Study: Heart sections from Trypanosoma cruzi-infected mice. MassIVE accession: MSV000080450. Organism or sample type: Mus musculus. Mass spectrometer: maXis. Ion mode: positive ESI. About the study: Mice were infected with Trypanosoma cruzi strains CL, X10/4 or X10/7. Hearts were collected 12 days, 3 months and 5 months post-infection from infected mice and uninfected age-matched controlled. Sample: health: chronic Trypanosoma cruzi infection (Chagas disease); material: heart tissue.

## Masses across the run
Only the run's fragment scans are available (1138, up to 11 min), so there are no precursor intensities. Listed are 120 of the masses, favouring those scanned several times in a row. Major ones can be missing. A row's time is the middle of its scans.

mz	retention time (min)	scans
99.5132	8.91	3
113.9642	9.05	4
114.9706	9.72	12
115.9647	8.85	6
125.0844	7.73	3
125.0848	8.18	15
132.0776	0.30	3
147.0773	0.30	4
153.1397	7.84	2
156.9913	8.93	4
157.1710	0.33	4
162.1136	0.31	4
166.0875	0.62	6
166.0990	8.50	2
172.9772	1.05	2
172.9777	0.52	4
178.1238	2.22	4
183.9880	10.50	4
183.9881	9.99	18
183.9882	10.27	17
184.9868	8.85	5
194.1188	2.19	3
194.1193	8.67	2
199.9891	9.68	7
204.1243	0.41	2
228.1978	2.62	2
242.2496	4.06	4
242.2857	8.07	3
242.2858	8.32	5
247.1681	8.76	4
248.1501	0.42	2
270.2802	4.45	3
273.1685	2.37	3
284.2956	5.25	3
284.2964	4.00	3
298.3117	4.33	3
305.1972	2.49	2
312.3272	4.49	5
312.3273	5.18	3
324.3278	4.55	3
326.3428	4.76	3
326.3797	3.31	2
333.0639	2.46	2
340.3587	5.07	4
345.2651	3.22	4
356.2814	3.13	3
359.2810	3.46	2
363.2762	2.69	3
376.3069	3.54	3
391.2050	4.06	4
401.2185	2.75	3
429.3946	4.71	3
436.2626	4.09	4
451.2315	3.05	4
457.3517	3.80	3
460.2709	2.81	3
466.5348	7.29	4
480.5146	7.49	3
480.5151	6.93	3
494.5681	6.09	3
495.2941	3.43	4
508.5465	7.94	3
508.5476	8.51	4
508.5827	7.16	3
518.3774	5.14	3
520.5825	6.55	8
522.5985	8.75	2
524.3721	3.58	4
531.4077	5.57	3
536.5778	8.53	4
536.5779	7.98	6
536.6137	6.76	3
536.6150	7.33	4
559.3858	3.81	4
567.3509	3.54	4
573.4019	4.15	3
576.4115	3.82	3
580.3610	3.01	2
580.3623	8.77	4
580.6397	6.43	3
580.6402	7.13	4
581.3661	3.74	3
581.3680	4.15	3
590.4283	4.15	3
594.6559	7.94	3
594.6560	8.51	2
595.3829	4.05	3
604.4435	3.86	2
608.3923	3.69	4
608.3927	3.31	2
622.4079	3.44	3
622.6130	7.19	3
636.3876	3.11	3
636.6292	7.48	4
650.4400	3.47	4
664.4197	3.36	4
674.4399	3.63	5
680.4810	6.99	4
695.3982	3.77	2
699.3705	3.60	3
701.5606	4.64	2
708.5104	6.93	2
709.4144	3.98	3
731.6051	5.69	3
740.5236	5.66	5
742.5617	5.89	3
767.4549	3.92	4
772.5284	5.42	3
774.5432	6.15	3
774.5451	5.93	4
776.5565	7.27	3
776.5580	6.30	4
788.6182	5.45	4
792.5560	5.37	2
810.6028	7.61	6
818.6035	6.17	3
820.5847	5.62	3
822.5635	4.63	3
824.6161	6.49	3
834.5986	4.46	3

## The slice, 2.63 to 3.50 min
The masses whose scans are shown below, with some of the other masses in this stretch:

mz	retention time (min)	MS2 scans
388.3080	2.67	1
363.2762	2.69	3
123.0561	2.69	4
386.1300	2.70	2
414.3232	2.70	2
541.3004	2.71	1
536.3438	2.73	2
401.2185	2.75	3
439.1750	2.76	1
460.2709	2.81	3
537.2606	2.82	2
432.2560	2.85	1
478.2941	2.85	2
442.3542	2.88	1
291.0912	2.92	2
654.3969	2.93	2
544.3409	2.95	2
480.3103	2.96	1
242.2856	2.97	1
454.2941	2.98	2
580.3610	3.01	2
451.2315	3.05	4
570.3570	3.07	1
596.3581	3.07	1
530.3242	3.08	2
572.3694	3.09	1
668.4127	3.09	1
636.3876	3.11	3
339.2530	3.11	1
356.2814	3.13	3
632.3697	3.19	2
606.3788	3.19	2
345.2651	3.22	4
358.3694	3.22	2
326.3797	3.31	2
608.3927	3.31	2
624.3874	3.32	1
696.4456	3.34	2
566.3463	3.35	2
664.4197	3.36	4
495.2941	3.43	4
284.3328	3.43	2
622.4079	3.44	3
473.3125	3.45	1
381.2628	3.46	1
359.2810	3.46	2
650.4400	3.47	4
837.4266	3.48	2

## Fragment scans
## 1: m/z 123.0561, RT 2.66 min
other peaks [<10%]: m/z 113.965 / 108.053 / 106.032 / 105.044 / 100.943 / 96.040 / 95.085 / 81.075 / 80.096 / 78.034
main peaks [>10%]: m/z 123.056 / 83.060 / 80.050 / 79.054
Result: Likely formula C6H6N2O ([M+H]+, ion C6H7N2O+). Likely class: Pyridines and derivatives.
Annotated peaks:
  78.034: C5H4N+ (loss of CH3NO)
  80.050: C5H6N+ (loss of HNCO)
  105.044: C6H5N2+ (loss of H2O)
  123.056: precursor
Candidates for C6H6N2O [M+H]+, with the chance of each:
  Nicotinamide, NC(=O)c1cccnc1: 39%
  4H-pyrrolo[1,2-e][1,2,5]oxadiazine, C1=NOc2cccn2C1: 4%
  Isonicotinamide, NC(=O)c1ccncc1: 4%
  none of these: 53%

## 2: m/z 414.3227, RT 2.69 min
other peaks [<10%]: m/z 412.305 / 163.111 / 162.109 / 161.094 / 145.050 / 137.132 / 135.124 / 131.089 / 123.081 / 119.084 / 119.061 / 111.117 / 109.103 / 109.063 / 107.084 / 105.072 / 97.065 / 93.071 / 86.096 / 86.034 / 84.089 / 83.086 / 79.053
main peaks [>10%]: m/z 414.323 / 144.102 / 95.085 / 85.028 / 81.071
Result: Fragments are those of a acylcarnitine. Mass fits CAR 16:1;O, C23H43NO5, as [M+H]+. The places of the oxygens and of any double bond are not determined.
Annotated peaks:
  79.053: C6H7+
  81.071: C6H9+
  83.086: C6H11+
  85.028: C4H5O2+
  93.071: C7H9+
  95.085: C7H11+
  97.065: C6H9O+
  111.117: C8H15+
  144.102: C7H14NO2+
  145.050: C6H9O4+
  414.323: precursor

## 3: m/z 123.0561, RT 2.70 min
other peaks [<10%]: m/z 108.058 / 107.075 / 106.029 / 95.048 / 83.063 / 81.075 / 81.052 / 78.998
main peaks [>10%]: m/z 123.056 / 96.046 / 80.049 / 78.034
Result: Ion formula C6H7N2O+; adduct and structure open. Likely class: Pyridines and derivatives.
Annotated peaks:
  78.034: C5H4N+ (loss of CH3NO)
  80.049: C5H6N+ (loss of HNCO)
  96.046: C5H6NO+ (loss of HCN)
  106.029: C6H4NO+ (loss of NH3)
  123.056: precursor

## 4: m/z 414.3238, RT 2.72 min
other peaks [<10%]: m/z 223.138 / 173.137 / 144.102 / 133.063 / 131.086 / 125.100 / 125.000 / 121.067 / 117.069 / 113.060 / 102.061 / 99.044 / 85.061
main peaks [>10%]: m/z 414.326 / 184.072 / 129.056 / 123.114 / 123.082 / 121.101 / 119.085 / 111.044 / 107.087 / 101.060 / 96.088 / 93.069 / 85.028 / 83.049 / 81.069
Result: Fragments are those of a acylcarnitine. Mass fits CAR 16:1;O, C23H43NO5, as [M+H]+.
Annotated peaks:
  81.069: C6H9+
  83.049: C5H7O+
  85.028: C4H5O2+
  93.069: C7H9+
  99.044: C5H7O2+
  101.060: C5H9O2+
  107.087: C8H11+
  111.044: C6H7O2+
  113.060: C6H9O2+
  117.069: C9H9+
  119.085: C9H11+
  121.067: C8H9O+
  121.101: C9H13+
  123.082: C8H11O+
  129.056: C6H9O3+
  131.086: C10H11+
  144.102: C7H14NO2+
  414.326: precursor

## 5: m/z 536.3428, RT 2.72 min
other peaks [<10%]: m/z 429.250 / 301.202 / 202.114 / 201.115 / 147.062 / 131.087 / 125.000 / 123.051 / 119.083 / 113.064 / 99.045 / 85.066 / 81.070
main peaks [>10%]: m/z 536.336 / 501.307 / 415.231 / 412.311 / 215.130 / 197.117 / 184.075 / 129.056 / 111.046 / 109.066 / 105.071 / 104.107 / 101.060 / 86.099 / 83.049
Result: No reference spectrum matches. No formula scored well. Mass differences fit H2O + NH3 to 501.307. By mass alone: 104.107 C5H14NO+.

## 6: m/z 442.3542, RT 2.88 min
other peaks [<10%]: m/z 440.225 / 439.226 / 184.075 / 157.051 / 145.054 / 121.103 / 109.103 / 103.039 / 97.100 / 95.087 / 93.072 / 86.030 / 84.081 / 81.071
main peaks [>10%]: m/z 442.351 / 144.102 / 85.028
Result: [M+H]+ of CAR 18:1;O, C25H47NO5 (rule-based lipid annotation).
Annotated peaks:
  81.071: C6H9+
  85.028: C4H5O2+
  95.087: C7H11+
  144.102: C7H14NO2+
  442.351: precursor

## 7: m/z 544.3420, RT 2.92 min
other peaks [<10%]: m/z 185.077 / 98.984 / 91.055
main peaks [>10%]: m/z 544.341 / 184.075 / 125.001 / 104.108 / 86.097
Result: LPC 20:4, C28H50NO7P, [M+H]+; lysophosphatidylcholine by its class-specific fragments. The chain is known only by its carbons and double bonds.
Annotated peaks:
  86.097: C5H12N+
  98.984: H4O4P+
  104.108: C5H14NO+
  544.341: precursor

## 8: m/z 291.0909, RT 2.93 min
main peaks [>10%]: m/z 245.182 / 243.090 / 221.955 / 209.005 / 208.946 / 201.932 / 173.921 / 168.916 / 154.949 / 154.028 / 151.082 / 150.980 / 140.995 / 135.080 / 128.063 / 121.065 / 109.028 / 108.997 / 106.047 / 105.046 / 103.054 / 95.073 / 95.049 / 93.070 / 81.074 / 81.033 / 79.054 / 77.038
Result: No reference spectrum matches. Tentative formulas, best first: C13H15N4O2S+, score 0.41. Mass differences fit CH4S to 243.090.

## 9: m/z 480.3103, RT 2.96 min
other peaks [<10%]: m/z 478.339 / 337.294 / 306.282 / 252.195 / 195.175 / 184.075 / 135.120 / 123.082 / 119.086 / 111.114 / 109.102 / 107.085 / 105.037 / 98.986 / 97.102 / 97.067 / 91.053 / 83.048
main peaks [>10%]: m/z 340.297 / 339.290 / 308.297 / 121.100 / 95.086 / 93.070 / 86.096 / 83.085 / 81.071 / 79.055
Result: Comes out with scan 6, and together they fit one molecule, C25H47NO5, as [M+H]+ there and [M+K]+ here. From this scan alone: Ion formula C23H47NO7P+; adduct and structure open. Likely class: Glycerophospholipids.
Annotated peaks:
  79.055: C6H7+
  81.071: C6H9+
  83.048: C5H7O+
  83.085: C6H11+
  86.096: C5H12N+
  91.053: C7H7+
  93.070: C7H9+
  95.086: C7H11+
  97.102: C7H13+
  98.986: H4O4P+
  107.085: C8H11+
  109.102: C8H13+
  119.086: C9H11+
  121.100: C9H13+
  123.082: C8H11O+
  195.175: C13H23O+
  252.195: C15H26NO2+
  306.282: C20H36NO+
  308.297: C20H38NO+ (loss of C3H9O6P)
  339.290: C21H39O3+ (loss of C2H8NO4P)

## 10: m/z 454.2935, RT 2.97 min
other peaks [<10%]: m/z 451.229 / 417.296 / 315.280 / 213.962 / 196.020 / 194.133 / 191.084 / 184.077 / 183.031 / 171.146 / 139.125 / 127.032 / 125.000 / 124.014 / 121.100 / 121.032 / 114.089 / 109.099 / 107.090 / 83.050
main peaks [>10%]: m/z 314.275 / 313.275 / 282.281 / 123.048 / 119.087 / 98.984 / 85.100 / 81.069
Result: Ion formula C21H45NO7P+; adduct and structure open. Likely class: Glycerophospholipids.
Annotated peaks:
  81.069: C6H9+
  83.050: C5H7O+
  85.100: C6H13+
  98.984: H4O4P+
  119.087: C9H11+
  121.100: C9H13+
  282.281: C18H36NO+ (loss of C3H9O6P)
  313.275: C19H37O3+ (loss of C2H8NO4P)

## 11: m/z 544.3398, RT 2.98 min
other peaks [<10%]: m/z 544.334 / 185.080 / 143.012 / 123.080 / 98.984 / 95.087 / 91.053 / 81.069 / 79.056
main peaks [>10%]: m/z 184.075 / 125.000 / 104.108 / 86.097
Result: Lipid: LPC 20:4 (C28H50NO7P, [M+H]+). Double-bond position and branching are not determined.
Annotated peaks:
  81.069: C6H9+
  86.097: C5H12N+
  98.984: H4O4P+
  104.108: C5H14NO+
  544.334: precursor

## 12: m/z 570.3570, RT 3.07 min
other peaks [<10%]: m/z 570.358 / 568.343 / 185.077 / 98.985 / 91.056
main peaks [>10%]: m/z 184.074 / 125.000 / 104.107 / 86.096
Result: [M+H]+ of LPC 22:5, C30H52NO7P (rule-based lipid annotation).
Annotated peaks:
  86.096: C5H12N+
  91.056: C7H7+
  98.985: H4O4P+
  104.107: C5H14NO+
  570.358: precursor

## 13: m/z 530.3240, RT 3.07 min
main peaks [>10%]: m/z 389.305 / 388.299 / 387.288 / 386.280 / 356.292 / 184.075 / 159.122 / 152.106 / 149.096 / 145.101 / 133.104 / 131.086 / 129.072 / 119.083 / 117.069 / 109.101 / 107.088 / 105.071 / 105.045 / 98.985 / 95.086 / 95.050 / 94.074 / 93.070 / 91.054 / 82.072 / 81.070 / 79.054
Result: Ion formula C27H49NO7P+; adduct and structure open. Likely class: Glycerophospholipids.
Annotated peaks:
  79.054: C6H7+
  81.070: C6H9+
  91.054: C7H7+
  93.070: C7H9+
  95.050: C6H7O+
  95.086: C7H11+
  98.985: H4O4P+
  105.071: C8H9+
  109.101: C8H13+
  117.069: C9H9+
  129.072: C10H9+
  131.086: C10H11+
  145.101: C11H13+
  149.096: C10H13O+
  152.106: C9H14NO+
  386.280: C21H41NO3P+ (loss of C6H8O4)
  387.288: C25H39O3+
  388.299: C21H43NO3P+ (loss of C6H6O4)
  389.305: C25H41O3+ (loss of C2H8NO4P)

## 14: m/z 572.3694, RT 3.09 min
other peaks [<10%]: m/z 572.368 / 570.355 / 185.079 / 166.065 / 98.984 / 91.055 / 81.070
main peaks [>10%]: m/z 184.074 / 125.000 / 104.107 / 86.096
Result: Level 3: LPC 22:4 | C30H54NO7P | [M+H]+. Double-bond position and branching are not determined.
Annotated peaks:
  86.096: C5H12N+
  98.984: H4O4P+
  104.107: C5H14NO+
  572.368: precursor

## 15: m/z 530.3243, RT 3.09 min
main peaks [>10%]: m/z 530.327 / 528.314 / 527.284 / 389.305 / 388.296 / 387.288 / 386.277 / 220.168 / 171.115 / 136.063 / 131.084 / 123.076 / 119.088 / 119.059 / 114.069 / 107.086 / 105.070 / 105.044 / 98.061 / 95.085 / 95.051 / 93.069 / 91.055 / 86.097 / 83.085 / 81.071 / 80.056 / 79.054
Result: lysophosphatidylethanolamine; LPE 22:4; C27H48NO7P; [M+H]+. The chain is known only by its carbons and double bonds.
Annotated peaks:
  79.054: C6H7+
  81.071: C6H9+
  83.085: C6H11+
  91.055: C7H7+
  93.069: C7H9+
  95.051: C6H7O+
  95.085: C7H11+
  98.061: C5H8NO+
  105.070: C8H9+
  107.086: C8H11+
  131.084: C10H11+
  220.168: C14H22NO+
  387.288: C25H39O3+
  388.296: C21H43NO3P+ (loss of C6H6O4)
  389.305: C25H41O3+ (loss of C2H8NO4P)
  530.327: precursor

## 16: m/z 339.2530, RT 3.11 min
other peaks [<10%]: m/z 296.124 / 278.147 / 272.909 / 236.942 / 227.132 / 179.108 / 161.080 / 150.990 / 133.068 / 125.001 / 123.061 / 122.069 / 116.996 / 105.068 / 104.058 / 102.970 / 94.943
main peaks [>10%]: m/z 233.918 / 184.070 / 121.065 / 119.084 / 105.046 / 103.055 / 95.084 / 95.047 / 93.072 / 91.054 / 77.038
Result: Likely formula C20H34O4 ([M+H]+, ion C20H35O4+).
Annotated peaks:
  77.038: C6H5+
  91.054: C7H7+
  93.072: C7H9+
  95.084: C7H11+
  103.055: C8H7+
  105.068: C8H9+
  121.065: C8H9O+
  161.080: C7H13O4+ (loss of C13H22)
  179.108: C11H15O2+ (loss of C9H20O2)

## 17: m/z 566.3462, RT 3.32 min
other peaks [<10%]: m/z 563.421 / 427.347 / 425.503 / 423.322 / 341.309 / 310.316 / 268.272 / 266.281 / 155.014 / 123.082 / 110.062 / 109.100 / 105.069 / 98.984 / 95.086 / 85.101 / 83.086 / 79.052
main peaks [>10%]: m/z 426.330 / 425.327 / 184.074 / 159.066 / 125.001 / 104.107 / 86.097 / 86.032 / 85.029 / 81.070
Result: Ion formula C27H53NO9P+; adduct and structure open.
Annotated peaks:
  81.070: C6H9+
  83.086: C6H11+
  85.029: C4H5O2+
  85.101: C6H13+
  86.097: C5H12N+
  95.086: C7H11+
  98.984: H4O4P+
  104.107: C5H14NO+
  109.100: C8H13+
  110.062: C6H8NO+
  159.066: C7H11O4+
  423.322: C22H48O5P+ (loss of C5H5NO4)
  425.327: C25H45O5+ (loss of C2H8NO4P)

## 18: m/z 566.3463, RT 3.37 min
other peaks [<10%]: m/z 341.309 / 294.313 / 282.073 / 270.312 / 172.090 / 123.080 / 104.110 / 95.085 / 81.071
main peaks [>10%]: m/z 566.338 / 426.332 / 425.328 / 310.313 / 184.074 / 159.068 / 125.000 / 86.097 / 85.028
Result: Ion formula C27H53NO9P+; adduct and structure open. Likely class: Glycerophospholipids.
Annotated peaks:
  81.071: C6H9+
  85.028: C4H5O2+
  86.097: C5H12N+
  95.085: C7H11+
  310.313: C20H40NO+
  425.328: C25H45O5+ (loss of C2H8NO4P)

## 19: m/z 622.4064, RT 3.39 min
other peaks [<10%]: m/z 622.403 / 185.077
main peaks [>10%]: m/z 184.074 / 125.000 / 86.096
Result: Likely formula C31H61NO9P ([M]+, ion C31H61NO9P+). Likely class: Glycerophospholipids.
Annotated peaks:
  86.096: C5H12N+
  622.403: precursor

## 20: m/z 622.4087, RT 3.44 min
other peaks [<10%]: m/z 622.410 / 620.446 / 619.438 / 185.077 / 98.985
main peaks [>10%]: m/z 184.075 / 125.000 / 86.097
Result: Likely formula C31H61NO9P ([M]+, ion C31H61NO9P+). Likely class: Glycerophospholipids.
Annotated peaks:
  86.097: C5H12N+
  98.985: H4O4P+
  622.410: precursor

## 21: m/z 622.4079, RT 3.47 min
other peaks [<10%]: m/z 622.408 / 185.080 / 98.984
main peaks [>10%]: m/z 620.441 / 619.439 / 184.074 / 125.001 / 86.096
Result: Lipid PC 23:1;O (C31H60NO9P, [M+H]+); chains and positions are not fixed.
Annotated peaks:
  86.096: C5H12N+
  98.984: H4O4P+
  622.408: precursor

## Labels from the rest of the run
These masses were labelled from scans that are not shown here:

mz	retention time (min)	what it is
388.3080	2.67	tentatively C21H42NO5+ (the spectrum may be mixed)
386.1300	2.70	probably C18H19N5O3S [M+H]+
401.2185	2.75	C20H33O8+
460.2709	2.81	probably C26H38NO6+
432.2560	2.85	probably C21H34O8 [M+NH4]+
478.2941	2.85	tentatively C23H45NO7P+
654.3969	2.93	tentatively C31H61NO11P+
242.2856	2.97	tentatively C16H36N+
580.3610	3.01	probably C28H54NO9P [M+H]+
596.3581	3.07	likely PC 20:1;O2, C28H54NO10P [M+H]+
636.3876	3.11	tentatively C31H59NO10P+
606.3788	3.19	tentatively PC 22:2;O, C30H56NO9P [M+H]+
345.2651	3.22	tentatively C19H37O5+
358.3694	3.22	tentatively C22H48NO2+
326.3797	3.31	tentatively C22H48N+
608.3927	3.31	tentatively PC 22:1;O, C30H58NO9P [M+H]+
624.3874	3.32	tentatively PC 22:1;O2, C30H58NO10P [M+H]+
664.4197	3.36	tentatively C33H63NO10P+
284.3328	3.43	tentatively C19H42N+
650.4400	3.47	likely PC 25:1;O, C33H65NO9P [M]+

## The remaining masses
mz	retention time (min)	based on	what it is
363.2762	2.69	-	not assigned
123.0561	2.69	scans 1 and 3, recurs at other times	probably C6H6N2O [M+H]+ (perhaps background, or a peak's tail)
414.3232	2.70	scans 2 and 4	CAR 16:1;O, C23H43NO5 [M+H]+
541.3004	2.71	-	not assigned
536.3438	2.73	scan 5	not assigned
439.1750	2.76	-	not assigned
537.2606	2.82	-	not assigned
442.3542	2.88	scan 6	CAR 18:1;O, C25H47NO5 [M+H]+
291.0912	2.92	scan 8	not assigned
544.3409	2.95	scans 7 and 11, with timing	LPC 20:4, C28H50NO7P [M+H]+, though it may just be [M+H-2H2O]+ of the molecule that gives 580.3610 (C28H54NO9P)
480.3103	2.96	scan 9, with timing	C23H47NO7P+, though it may just be [M+K]+ of the molecule that gives 442.3542 (CAR 18:1;O)
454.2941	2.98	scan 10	C21H45NO7P+
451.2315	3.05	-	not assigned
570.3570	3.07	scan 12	LPC 22:5, C30H52NO7P [M+H]+
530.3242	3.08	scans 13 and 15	LPE 22:4, C27H48NO7P [M+H]+
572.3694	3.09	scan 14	LPC 22:4, C30H54NO7P [M+H]+
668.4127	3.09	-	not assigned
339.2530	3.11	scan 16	probably C20H34O4 [M+H]+
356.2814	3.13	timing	probably [M+NH4]+ of the molecule that gives 339.2530 (C20H34O4)
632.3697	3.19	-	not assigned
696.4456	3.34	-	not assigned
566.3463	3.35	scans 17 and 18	C27H53NO9P+
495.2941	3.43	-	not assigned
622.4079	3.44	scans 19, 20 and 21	PC 23:1;O, C31H60NO9P [M+H]+
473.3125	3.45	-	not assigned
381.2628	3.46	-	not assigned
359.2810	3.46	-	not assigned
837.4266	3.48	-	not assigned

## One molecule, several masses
- At 3.11 min, 2 masses probably come from one molecule, C20H34O4: 339.2530 [M+H]+ and 356.2814 [M+NH4]+.